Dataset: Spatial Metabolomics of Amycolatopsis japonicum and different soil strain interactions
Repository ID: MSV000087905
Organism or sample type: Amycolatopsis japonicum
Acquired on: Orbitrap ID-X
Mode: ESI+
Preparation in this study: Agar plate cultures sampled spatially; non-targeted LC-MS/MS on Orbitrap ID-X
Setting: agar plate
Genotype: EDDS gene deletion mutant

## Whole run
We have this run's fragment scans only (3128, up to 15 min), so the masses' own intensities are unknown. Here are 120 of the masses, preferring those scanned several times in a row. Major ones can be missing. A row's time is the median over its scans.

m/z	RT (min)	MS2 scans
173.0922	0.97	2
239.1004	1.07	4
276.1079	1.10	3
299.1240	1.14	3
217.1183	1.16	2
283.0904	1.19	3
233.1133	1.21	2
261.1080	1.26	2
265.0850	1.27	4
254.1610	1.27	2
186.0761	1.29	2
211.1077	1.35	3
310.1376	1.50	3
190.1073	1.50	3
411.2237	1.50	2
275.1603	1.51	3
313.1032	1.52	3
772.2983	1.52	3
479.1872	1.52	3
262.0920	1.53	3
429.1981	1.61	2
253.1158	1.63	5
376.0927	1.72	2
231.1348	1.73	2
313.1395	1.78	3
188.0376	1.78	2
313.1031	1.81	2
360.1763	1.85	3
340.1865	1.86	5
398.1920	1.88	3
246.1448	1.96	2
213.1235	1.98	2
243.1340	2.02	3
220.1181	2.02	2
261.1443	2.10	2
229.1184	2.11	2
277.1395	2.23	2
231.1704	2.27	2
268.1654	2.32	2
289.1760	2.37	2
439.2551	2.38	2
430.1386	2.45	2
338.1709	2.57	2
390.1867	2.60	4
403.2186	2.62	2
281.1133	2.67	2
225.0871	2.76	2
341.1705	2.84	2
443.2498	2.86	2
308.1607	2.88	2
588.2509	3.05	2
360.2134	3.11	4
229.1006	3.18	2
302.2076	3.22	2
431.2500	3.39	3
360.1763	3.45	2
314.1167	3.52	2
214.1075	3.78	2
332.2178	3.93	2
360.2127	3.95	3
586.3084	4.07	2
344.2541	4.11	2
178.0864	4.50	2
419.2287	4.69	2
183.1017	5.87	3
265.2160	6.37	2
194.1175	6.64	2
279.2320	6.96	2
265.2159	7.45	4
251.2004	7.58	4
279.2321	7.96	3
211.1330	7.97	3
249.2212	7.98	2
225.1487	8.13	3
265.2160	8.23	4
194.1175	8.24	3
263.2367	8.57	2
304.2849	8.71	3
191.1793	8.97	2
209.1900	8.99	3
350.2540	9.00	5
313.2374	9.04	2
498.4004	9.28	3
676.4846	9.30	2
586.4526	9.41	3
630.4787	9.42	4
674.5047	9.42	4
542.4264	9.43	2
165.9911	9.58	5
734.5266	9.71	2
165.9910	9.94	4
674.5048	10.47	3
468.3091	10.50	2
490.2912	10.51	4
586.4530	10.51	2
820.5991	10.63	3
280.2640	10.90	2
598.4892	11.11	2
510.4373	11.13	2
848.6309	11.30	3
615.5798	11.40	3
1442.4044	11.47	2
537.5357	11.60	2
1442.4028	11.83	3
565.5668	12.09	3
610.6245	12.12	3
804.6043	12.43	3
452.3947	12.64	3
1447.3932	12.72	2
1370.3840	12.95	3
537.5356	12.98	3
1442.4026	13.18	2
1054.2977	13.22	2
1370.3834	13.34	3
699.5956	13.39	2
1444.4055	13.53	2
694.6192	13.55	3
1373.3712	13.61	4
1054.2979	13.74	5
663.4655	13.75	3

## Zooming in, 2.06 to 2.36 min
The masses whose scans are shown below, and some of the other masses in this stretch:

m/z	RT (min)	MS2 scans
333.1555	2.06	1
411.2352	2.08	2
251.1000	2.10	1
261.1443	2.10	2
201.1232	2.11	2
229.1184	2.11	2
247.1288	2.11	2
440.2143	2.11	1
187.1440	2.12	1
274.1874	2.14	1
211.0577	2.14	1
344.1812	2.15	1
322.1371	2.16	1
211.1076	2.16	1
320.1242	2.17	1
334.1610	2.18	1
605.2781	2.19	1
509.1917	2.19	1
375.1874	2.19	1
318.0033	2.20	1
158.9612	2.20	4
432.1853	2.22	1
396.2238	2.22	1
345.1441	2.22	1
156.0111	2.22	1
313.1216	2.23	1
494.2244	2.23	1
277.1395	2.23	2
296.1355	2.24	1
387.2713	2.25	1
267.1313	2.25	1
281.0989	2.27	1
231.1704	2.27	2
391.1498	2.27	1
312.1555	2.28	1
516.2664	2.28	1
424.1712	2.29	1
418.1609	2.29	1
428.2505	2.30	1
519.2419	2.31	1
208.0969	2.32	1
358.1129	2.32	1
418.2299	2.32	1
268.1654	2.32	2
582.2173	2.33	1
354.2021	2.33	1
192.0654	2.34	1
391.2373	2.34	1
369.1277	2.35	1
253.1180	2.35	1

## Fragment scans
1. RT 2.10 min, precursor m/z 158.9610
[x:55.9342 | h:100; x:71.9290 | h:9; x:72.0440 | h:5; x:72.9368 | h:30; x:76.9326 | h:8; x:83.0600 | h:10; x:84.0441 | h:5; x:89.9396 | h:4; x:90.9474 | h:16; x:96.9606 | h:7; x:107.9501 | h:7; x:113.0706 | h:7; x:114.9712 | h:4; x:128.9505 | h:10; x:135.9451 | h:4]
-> Likely inorganic or metal-containing ion. (p = 0.80)

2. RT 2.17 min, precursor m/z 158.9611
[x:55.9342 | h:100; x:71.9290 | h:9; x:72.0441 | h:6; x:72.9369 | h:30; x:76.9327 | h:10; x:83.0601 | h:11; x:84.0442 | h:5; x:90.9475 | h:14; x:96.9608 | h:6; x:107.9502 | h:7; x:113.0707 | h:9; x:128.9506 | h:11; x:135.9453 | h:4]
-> Likely inorganic or metal-containing ion. (p = 0.80)

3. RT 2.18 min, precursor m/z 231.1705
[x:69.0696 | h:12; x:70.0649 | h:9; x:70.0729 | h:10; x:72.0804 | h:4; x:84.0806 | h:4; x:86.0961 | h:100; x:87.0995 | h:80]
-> Tentatively H-Ile-Val-OH, CCC(C)C(N)C(=O)NC(C(=O)O)C(C)C or a related isomer (C11H22N2O3, [M+H]+). (p = 0.50).
Fragment ions:
  86.0961 C5H12N+
  84.0806 C5H10N+
  72.0804 C4H10N+
  70.0649 C4H8N+
  69.0696 C5H9+
Ranked candidates for C11H22N2O3 [M+H]+:
  H-Ile-Val-OH, CCC(C)C(N)C(=O)NC(C(=O)O)C(C)C (10%)
  not listed (90%)

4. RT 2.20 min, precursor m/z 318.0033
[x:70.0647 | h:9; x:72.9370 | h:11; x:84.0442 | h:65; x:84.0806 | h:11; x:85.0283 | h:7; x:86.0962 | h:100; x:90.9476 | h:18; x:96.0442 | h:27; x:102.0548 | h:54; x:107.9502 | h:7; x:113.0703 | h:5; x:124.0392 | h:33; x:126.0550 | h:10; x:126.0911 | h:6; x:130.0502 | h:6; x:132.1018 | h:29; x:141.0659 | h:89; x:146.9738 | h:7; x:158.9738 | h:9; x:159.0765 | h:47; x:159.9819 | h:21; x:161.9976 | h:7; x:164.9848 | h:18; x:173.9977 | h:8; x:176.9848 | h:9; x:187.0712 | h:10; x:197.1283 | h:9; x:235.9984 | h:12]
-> By mass alone: 124.0392 C6H6NO2+, 113.0703 C5H9N2O+, 102.0548 C4H8NO2+, 96.0442 C5H6NO+, 86.0962 C5H12N+, 85.0283 C4H5O2+, 84.0806 C5H10N+, 84.0442 C4H6NO+, 70.0647 C4H8N+. No formula scored well. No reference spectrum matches.

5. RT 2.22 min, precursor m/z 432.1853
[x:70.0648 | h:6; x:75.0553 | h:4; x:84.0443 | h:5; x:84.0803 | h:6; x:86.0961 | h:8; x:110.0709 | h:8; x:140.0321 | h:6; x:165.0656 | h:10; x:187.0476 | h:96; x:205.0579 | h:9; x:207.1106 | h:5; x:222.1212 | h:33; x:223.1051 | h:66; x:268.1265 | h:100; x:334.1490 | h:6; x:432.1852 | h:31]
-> By mass alone: 110.0709 C5H8N3+, 86.0961 C5H12N+, 84.0803 C5H10N+, 84.0443 C4H6NO+, 70.0648 C4H8N+. No formula scored well. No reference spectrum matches.

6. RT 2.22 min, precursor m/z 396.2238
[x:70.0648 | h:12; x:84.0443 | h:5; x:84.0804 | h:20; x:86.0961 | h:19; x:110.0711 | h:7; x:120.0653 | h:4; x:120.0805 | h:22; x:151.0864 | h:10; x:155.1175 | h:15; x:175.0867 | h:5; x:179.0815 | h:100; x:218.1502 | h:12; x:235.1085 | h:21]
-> C18H30N5O5+; most likely C18H29N5O5 as [M+H]+. No structure assigned. (p = 0.82).
Fragment ions:
  218.1502 C9H20N3O3+
  179.0815 C9H11N2O2+
  175.0867 C10H11N2O+
  155.1175 C8H15N2O+
  151.0864 C8H11N2O+
  120.0805 C8H10N+
  120.0653 C4H10NO3+
  110.0711 C5H8N3+
  86.0961 C5H12N+
  84.0804 C5H10N+
  84.0443 C4H6NO+
  70.0648 C4H8N+

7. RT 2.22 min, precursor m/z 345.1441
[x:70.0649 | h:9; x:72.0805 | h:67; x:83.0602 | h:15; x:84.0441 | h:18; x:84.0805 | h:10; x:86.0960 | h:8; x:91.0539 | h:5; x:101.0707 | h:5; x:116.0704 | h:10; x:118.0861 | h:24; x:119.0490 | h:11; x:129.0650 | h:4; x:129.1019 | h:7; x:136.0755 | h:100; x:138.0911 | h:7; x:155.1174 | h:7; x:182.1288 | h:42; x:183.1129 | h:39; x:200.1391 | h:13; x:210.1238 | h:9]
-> Tentatively Tyr-Tyr, NC(Cc1ccc(O)cc1)C(=O)NC(Cc1ccc(O)cc1)C(=O)O or a related isomer (C18H20N2O5, [M+H]+). (p = 0.67). Likely class: Carboxylic acids and derivatives.
Fragment ions:
  183.1129 C9H15N2O2+
  155.1174 C8H15N2O+
  138.0911 C8H12NO+
  136.0755 C8H10NO+
  129.1019 C6H13N2O+
  129.0650 C5H9N2O2+
  119.0490 C8H7O+
  118.0861 C5H12NO2+
  116.0704 C5H10NO2+
  101.0707 C4H9N2O+
  91.0539 C7H7+
  86.0960 C5H12N+
  84.0805 C5H10N+
  84.0441 C4H6NO+
  83.0602 C4H7N2+
  72.0805 C4H10N+
  70.0649 C4H8N+

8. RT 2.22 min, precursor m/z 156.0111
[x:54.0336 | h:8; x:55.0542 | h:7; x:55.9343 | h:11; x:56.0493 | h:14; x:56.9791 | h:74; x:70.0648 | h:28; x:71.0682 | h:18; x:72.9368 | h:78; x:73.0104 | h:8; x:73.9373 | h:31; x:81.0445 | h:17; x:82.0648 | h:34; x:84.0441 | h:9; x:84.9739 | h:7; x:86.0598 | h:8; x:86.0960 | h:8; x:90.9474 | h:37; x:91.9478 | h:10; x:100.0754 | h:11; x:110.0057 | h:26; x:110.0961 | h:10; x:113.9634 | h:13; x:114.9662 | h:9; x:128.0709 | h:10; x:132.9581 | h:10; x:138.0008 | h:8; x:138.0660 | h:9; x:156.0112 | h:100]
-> Ion formula C6H6NO2S+; adduct and structure open. This ion alone may not settle the call. Much of the strong signal is not assigned to this ion.

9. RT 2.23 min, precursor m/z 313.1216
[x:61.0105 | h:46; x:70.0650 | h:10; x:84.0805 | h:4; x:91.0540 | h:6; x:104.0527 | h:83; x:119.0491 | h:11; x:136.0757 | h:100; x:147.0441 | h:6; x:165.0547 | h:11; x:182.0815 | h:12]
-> Tentatively Tyr-Met, CSCCC(NC(=O)C(N)Cc1ccc(O)cc1)C(=O)O or a related isomer (C14H20N2O4S, [M+H]+). (p = 0.62). Likely class: Carboxylic acids and derivatives.
Fragment ions:
  182.0815 C9H12NO3+
  165.0547 C9H9O3+
  147.0441 C9H7O2+
  136.0757 C8H10NO+
  119.0491 C8H7O+
  104.0527 C4H10NS+
  91.0540 C7H7+
  84.0805 C5H10N+
  70.0650 C4H8N+
  61.0105 C2H5S+

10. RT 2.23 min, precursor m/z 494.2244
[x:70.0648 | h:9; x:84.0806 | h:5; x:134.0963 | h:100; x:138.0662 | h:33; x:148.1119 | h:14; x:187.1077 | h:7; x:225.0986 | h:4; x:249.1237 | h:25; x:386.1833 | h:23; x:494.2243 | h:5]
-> By mass alone: 148.1119 C10H14N+, 138.0662 C6H8N3O+, 134.0963 C9H12N+, 84.0806 C5H10N+, 70.0648 C4H8N+. Tentative formulas, best first: C22H32N5O8+ 0.11. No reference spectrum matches.

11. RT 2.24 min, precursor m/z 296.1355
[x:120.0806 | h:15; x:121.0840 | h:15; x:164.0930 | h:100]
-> C12H18N5O4+; most likely C12H17N5O4 as [M+H]+. No structure assigned. (p = 0.97). Likely class: Purine nucleosides.
Fragment ions:
  164.0930 C7H10N5+
  120.0806 C8H10N+
Ranked candidates for C12H17N5O4 [M+H]+:
  N6,N6-Dimethyladenosine, CN(C)c1ncnc2c1ncn2C1OC(CO)C(O)C1O (16%)
  n6-ethyladenosine, CCNc1ncnc2c1ncn2C1OC(CO)C(O)C1O (3%)
  not listed (81%)

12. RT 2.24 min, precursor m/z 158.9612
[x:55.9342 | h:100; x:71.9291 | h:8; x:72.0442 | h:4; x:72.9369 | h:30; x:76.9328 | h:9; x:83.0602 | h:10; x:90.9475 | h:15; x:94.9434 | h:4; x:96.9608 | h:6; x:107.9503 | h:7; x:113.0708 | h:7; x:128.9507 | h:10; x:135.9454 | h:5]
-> Likely inorganic or metal-containing ion. (p = 0.80)

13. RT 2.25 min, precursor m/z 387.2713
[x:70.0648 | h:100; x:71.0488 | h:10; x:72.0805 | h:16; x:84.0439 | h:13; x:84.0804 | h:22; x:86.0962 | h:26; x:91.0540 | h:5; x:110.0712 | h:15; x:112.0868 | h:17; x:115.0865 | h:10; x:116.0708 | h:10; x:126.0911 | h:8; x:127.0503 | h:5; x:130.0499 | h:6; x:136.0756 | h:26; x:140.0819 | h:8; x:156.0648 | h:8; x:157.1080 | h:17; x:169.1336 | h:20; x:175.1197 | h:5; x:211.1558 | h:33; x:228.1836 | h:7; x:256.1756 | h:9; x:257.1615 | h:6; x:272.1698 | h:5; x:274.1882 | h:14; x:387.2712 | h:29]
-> C17H35N6O4+; most likely C17H34N6O4 as [M+H]+. No structure assigned. (p = 0.94). Likely class: Polypeptides.
Fragment ions:
  387.2712 C17H35N6O4+ (precursor)
  256.1756 C11H22N5O2+
  211.1558 C10H19N4O+
  169.1336 C9H17N2O+
  157.1080 C6H13N4O+
  156.0648 C7H10NO3+
  140.0819 C6H10N3O+
  136.0756 C8H10NO+
  130.0499 C5H8NO3+
  127.0503 C5H7N2O2+
  126.0911 C7H12NO+
  116.0708 C5H10NO2+
  115.0865 C5H11N2O+
  112.0868 C5H10N3+
  110.0712 C5H8N3+
  91.0540 C7H7+
  86.0962 C5H12N+
  84.0804 C5H10N+
  84.0439 C4H6NO+
  72.0805 C4H10N+
  71.0488 C4H7O+
  70.0648 C4H8N+
Ranked candidates for C17H34N6O4 [M+H]+:
  Arg-Val-Ile, CCC(C)C(NC(=O)C(NC(=O)C(N)CCCN=C(N)N)C(C)C)C(=O)O (17%)
  Arg-Val-Leu, CC(C)CC(NC(=O)C(NC(=O)C(N)CCCN=C(N)N)C(C)C)C(=O)O (9%)
  not listed (74%)

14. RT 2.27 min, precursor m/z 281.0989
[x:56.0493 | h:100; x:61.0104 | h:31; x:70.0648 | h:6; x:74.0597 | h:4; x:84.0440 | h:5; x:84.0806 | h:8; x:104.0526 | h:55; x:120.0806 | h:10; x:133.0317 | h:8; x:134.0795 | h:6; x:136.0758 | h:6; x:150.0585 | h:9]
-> Likely H-met-met-oh, CSCCC(N)C(=O)NC(CCSC)C(=O)O or a close isomer (C10H20N2O3S2, [M+H]+). (p = 0.71). Likely class: Carboxylic acids and derivatives.
Fragment ions:
  150.0585 C5H12NO2S+
  136.0758 C8H10NO+
  133.0317 C5H9O2S+
  120.0806 C8H10N+
  104.0526 C4H10NS+
  84.0806 C5H10N+
  84.0440 C4H6NO+
  74.0597 C3H8NO+
  70.0648 C4H8N+
  61.0104 C2H5S+
  56.0493 C3H6N+

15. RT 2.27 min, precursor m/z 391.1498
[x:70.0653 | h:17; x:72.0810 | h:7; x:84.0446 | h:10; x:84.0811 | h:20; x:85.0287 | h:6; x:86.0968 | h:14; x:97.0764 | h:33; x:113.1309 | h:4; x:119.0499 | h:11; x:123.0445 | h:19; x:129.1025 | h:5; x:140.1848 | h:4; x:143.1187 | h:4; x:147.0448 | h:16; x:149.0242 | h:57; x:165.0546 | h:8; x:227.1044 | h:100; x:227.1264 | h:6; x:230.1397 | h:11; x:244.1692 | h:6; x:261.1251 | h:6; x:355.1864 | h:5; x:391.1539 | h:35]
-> By mass alone: 123.0445 C7H7O2+, 97.0764 C5H9N2+, 86.0968 C5H12N+, 85.0287 C4H5O2+, 84.0811 C5H10N+, 84.0446 C4H6NO+, 72.0810 C4H10N+, 70.0653 C4H8N+. No formula scored well. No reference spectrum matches.

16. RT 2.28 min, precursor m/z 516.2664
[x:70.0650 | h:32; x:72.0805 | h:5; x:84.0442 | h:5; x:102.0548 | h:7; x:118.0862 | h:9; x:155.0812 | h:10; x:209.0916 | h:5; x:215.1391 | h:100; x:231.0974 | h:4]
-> By mass alone: 155.0812 C7H11N2O2+, 118.0862 C5H12NO2+, 102.0548 C4H8NO2+, 84.0442 C4H6NO+, 72.0805 C4H10N+, 70.0650 C4H8N+. Tentative formulas, best first: C22H38N5O9+ 0.10. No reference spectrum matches.

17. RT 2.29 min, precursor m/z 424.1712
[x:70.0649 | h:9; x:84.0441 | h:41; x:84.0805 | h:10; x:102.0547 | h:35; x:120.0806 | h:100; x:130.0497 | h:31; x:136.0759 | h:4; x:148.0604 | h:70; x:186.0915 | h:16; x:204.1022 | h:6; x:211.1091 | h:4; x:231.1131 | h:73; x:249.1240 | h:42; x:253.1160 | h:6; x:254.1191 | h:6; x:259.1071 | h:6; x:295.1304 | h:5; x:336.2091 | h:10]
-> Tentatively Glu-Phe-Glu, NC(CCC(=O)O)C(=O)NC(Cc1ccccc1)C(=O)NC(CCC(=O)O)C(=O)O or a related isomer (C19H25N3O8, [M+H]+). (p = 0.67). Likely class: Polypeptides.
Fragment ions:
  259.1071 C14H15N2O3+
  249.1240 C13H17N2O3+
  231.1131 C13H15N2O2+
  204.1022 C12H14NO2+
  186.0915 C12H12NO+
  148.0604 C5H10NO4+
  136.0759 C8H10NO+
  130.0497 C5H8NO3+
  120.0806 C8H10N+
  102.0547 C4H8NO2+
  84.0805 C5H10N+
  84.0441 C4H6NO+
  70.0649 C4H8N+

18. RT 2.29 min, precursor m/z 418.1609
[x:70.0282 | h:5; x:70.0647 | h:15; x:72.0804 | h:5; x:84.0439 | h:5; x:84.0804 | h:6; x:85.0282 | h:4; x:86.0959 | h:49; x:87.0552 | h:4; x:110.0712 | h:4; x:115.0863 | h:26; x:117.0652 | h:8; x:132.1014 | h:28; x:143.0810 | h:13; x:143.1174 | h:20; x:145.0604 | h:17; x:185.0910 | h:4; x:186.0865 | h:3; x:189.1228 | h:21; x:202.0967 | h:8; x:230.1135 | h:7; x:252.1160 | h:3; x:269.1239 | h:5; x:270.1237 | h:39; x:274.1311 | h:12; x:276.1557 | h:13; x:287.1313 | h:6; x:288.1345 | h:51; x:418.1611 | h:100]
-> Tentative formulas, best first: C20H24N3O7+ 0.71. The first would be C20H23N3O7 as [M+H]+. Assuming C20H24N3O7+: assigned ions: 288.1345 C15H18N3O3+, 270.1237 C15H16N3O2+, 230.1135 C9H16N3O4+, 202.0967 C11H12N3O+, 189.1228 C8H17N2O3+, 186.0865 C7H12N3O3+, 185.0910 C8H13N2O3+, 145.0604 C5H9N2O3+, 143.1174 C7H15N2O+, 143.0810 C6H11N2O2+, 132.1014 C6H14NO2+, 117.0652 C4H9N2O2+, 115.0863 C5H11N2O+, 110.0712 C5H8N3+, 87.0552 C3H7N2O+, 86.0959 C5H12N+, 85.0282 C4H5O2+, 84.0804 C5H10N+, 84.0439 C4H6NO+, 72.0804 C4H10N+, 70.0647 C4H8N+, 70.0282 C3H4NO+. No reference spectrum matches.

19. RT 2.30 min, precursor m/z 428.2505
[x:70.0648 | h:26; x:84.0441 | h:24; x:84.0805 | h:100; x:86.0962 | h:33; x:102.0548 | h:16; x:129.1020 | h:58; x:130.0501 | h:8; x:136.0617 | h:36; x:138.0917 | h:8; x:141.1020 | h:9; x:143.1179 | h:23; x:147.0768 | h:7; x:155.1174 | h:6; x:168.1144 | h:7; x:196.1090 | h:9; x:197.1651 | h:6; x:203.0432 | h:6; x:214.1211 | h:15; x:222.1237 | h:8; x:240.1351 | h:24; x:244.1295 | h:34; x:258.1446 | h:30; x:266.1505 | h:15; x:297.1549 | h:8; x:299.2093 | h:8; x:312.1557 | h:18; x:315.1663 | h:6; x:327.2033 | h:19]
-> Ion formula probably C19H34N5O6+. (p = 0.63).
Fragment ions:
  315.1663 C13H23N4O5+
  312.1557 C14H22N3O5+
  297.1549 C13H21N4O4+
  258.1446 C11H20N3O4+
  244.1295 C10H18N3O4+
  240.1351 C13H20O4+•
  222.1237 C11H16N3O2+
  214.1211 C12H14N4+•
  197.1651 C11H21N2O+
  155.1174 C8H15N2O+
  147.0768 C5H11N2O3+
  143.1179 C7H15N2O+
  141.1020 C7H13N2O+
  138.0917 C8H12NO+
  136.0617 C5H6N5+
  130.0501 C5H8NO3+
  129.1020 C6H13N2O+
  102.0548 C4H8NO2+
  86.0962 C5H12N+
  84.0805 C5H10N+
  84.0441 C4H6NO+
  70.0648 C4H8N+

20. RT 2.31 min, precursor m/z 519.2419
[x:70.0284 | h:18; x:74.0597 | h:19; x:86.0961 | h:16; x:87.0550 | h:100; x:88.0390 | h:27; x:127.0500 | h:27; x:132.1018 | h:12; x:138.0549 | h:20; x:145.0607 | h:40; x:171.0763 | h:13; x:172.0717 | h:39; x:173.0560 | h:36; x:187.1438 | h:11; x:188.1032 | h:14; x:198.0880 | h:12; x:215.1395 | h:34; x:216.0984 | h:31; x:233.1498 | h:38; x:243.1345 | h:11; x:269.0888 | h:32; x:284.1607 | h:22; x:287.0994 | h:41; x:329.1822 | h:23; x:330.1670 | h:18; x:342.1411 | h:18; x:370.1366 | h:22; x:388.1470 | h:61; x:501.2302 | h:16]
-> Neutral losses: H2O to 501.2302. By mass alone: 171.0763 C7H11N2O3+, 145.0607 C5H9N2O3+, 138.0549 C7H8NO2+, 132.1018 C6H14NO2+, 127.0500 C5H7N2O2+, 88.0390 C3H6NO2+, 87.0550 C3H7N2O+, 86.0961 C5H12N+, 74.0597 C3H8NO+, 70.0284 C3H4NO+. No formula scored well. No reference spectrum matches.

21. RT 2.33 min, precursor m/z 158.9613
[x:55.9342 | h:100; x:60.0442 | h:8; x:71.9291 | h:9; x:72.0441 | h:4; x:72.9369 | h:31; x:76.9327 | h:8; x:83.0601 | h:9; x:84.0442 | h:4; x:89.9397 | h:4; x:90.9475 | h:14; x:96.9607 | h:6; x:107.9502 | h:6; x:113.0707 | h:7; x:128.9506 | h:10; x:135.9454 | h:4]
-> Likely inorganic or metal-containing ion. (p = 0.80)

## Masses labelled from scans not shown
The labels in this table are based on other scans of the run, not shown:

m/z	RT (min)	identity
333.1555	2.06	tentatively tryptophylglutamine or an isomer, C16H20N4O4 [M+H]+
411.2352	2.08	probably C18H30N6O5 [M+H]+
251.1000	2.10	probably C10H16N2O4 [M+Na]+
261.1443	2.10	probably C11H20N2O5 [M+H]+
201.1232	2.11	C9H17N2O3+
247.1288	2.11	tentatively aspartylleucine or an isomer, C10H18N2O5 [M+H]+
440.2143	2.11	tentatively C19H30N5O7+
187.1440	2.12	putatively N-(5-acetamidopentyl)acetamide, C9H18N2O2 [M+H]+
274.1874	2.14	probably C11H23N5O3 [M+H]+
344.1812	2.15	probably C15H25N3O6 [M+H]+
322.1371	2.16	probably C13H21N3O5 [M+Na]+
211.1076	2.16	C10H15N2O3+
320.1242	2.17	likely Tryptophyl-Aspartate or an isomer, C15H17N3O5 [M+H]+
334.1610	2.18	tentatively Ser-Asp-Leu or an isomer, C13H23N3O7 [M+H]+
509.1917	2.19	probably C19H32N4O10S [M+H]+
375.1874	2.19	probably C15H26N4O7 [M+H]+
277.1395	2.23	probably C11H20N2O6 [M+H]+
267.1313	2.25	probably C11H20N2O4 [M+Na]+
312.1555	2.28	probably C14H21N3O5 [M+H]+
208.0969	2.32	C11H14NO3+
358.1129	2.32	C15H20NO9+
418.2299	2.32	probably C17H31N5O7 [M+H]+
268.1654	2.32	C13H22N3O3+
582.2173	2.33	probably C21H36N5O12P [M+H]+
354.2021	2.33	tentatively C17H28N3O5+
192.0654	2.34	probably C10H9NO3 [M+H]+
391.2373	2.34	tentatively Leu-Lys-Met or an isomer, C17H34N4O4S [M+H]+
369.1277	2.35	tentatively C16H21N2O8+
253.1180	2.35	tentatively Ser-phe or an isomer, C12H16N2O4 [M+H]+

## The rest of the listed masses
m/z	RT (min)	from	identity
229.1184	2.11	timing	probably [M+H]+ of the molecule that gives 251.1000 (C10H16N2O4)
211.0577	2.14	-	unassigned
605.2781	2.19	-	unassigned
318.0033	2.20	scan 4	unassigned
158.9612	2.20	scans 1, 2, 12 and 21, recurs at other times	probably an inorganic or metal-containing ion (perhaps background, or a peak's tail)
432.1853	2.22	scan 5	unassigned
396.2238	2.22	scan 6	probably C18H29N5O5 [M+H]+
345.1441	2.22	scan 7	tentatively Tyr-Tyr or an isomer, C18H20N2O5 [M+H]+
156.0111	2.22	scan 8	probably C6H6NO2S+ (the spectrum may be mixed)
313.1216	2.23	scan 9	tentatively Tyr-Met or an isomer, C14H20N2O4S [M+H]+
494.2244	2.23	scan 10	unassigned
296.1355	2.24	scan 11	probably C12H17N5O4 [M+H]+
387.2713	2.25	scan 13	probably C17H34N6O4 [M+H]+
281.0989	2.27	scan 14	likely H-met-met-oh or an isomer, C10H20N2O3S2 [M+H]+
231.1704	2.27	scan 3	tentatively H-Ile-Val-OH or an isomer, C11H22N2O3 [M+H]+
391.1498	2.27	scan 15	unassigned
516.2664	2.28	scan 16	unassigned
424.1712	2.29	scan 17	tentatively Glu-Phe-Glu or an isomer, C19H25N3O8 [M+H]+
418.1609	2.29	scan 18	unassigned
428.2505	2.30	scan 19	tentatively C19H34N5O6+
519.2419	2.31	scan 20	unassigned

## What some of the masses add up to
- At 2.10 min, 2 masses probably come from one molecule, C10H16N2O4: 251.1000 [M+Na]+ and 229.1184 [M+H]+.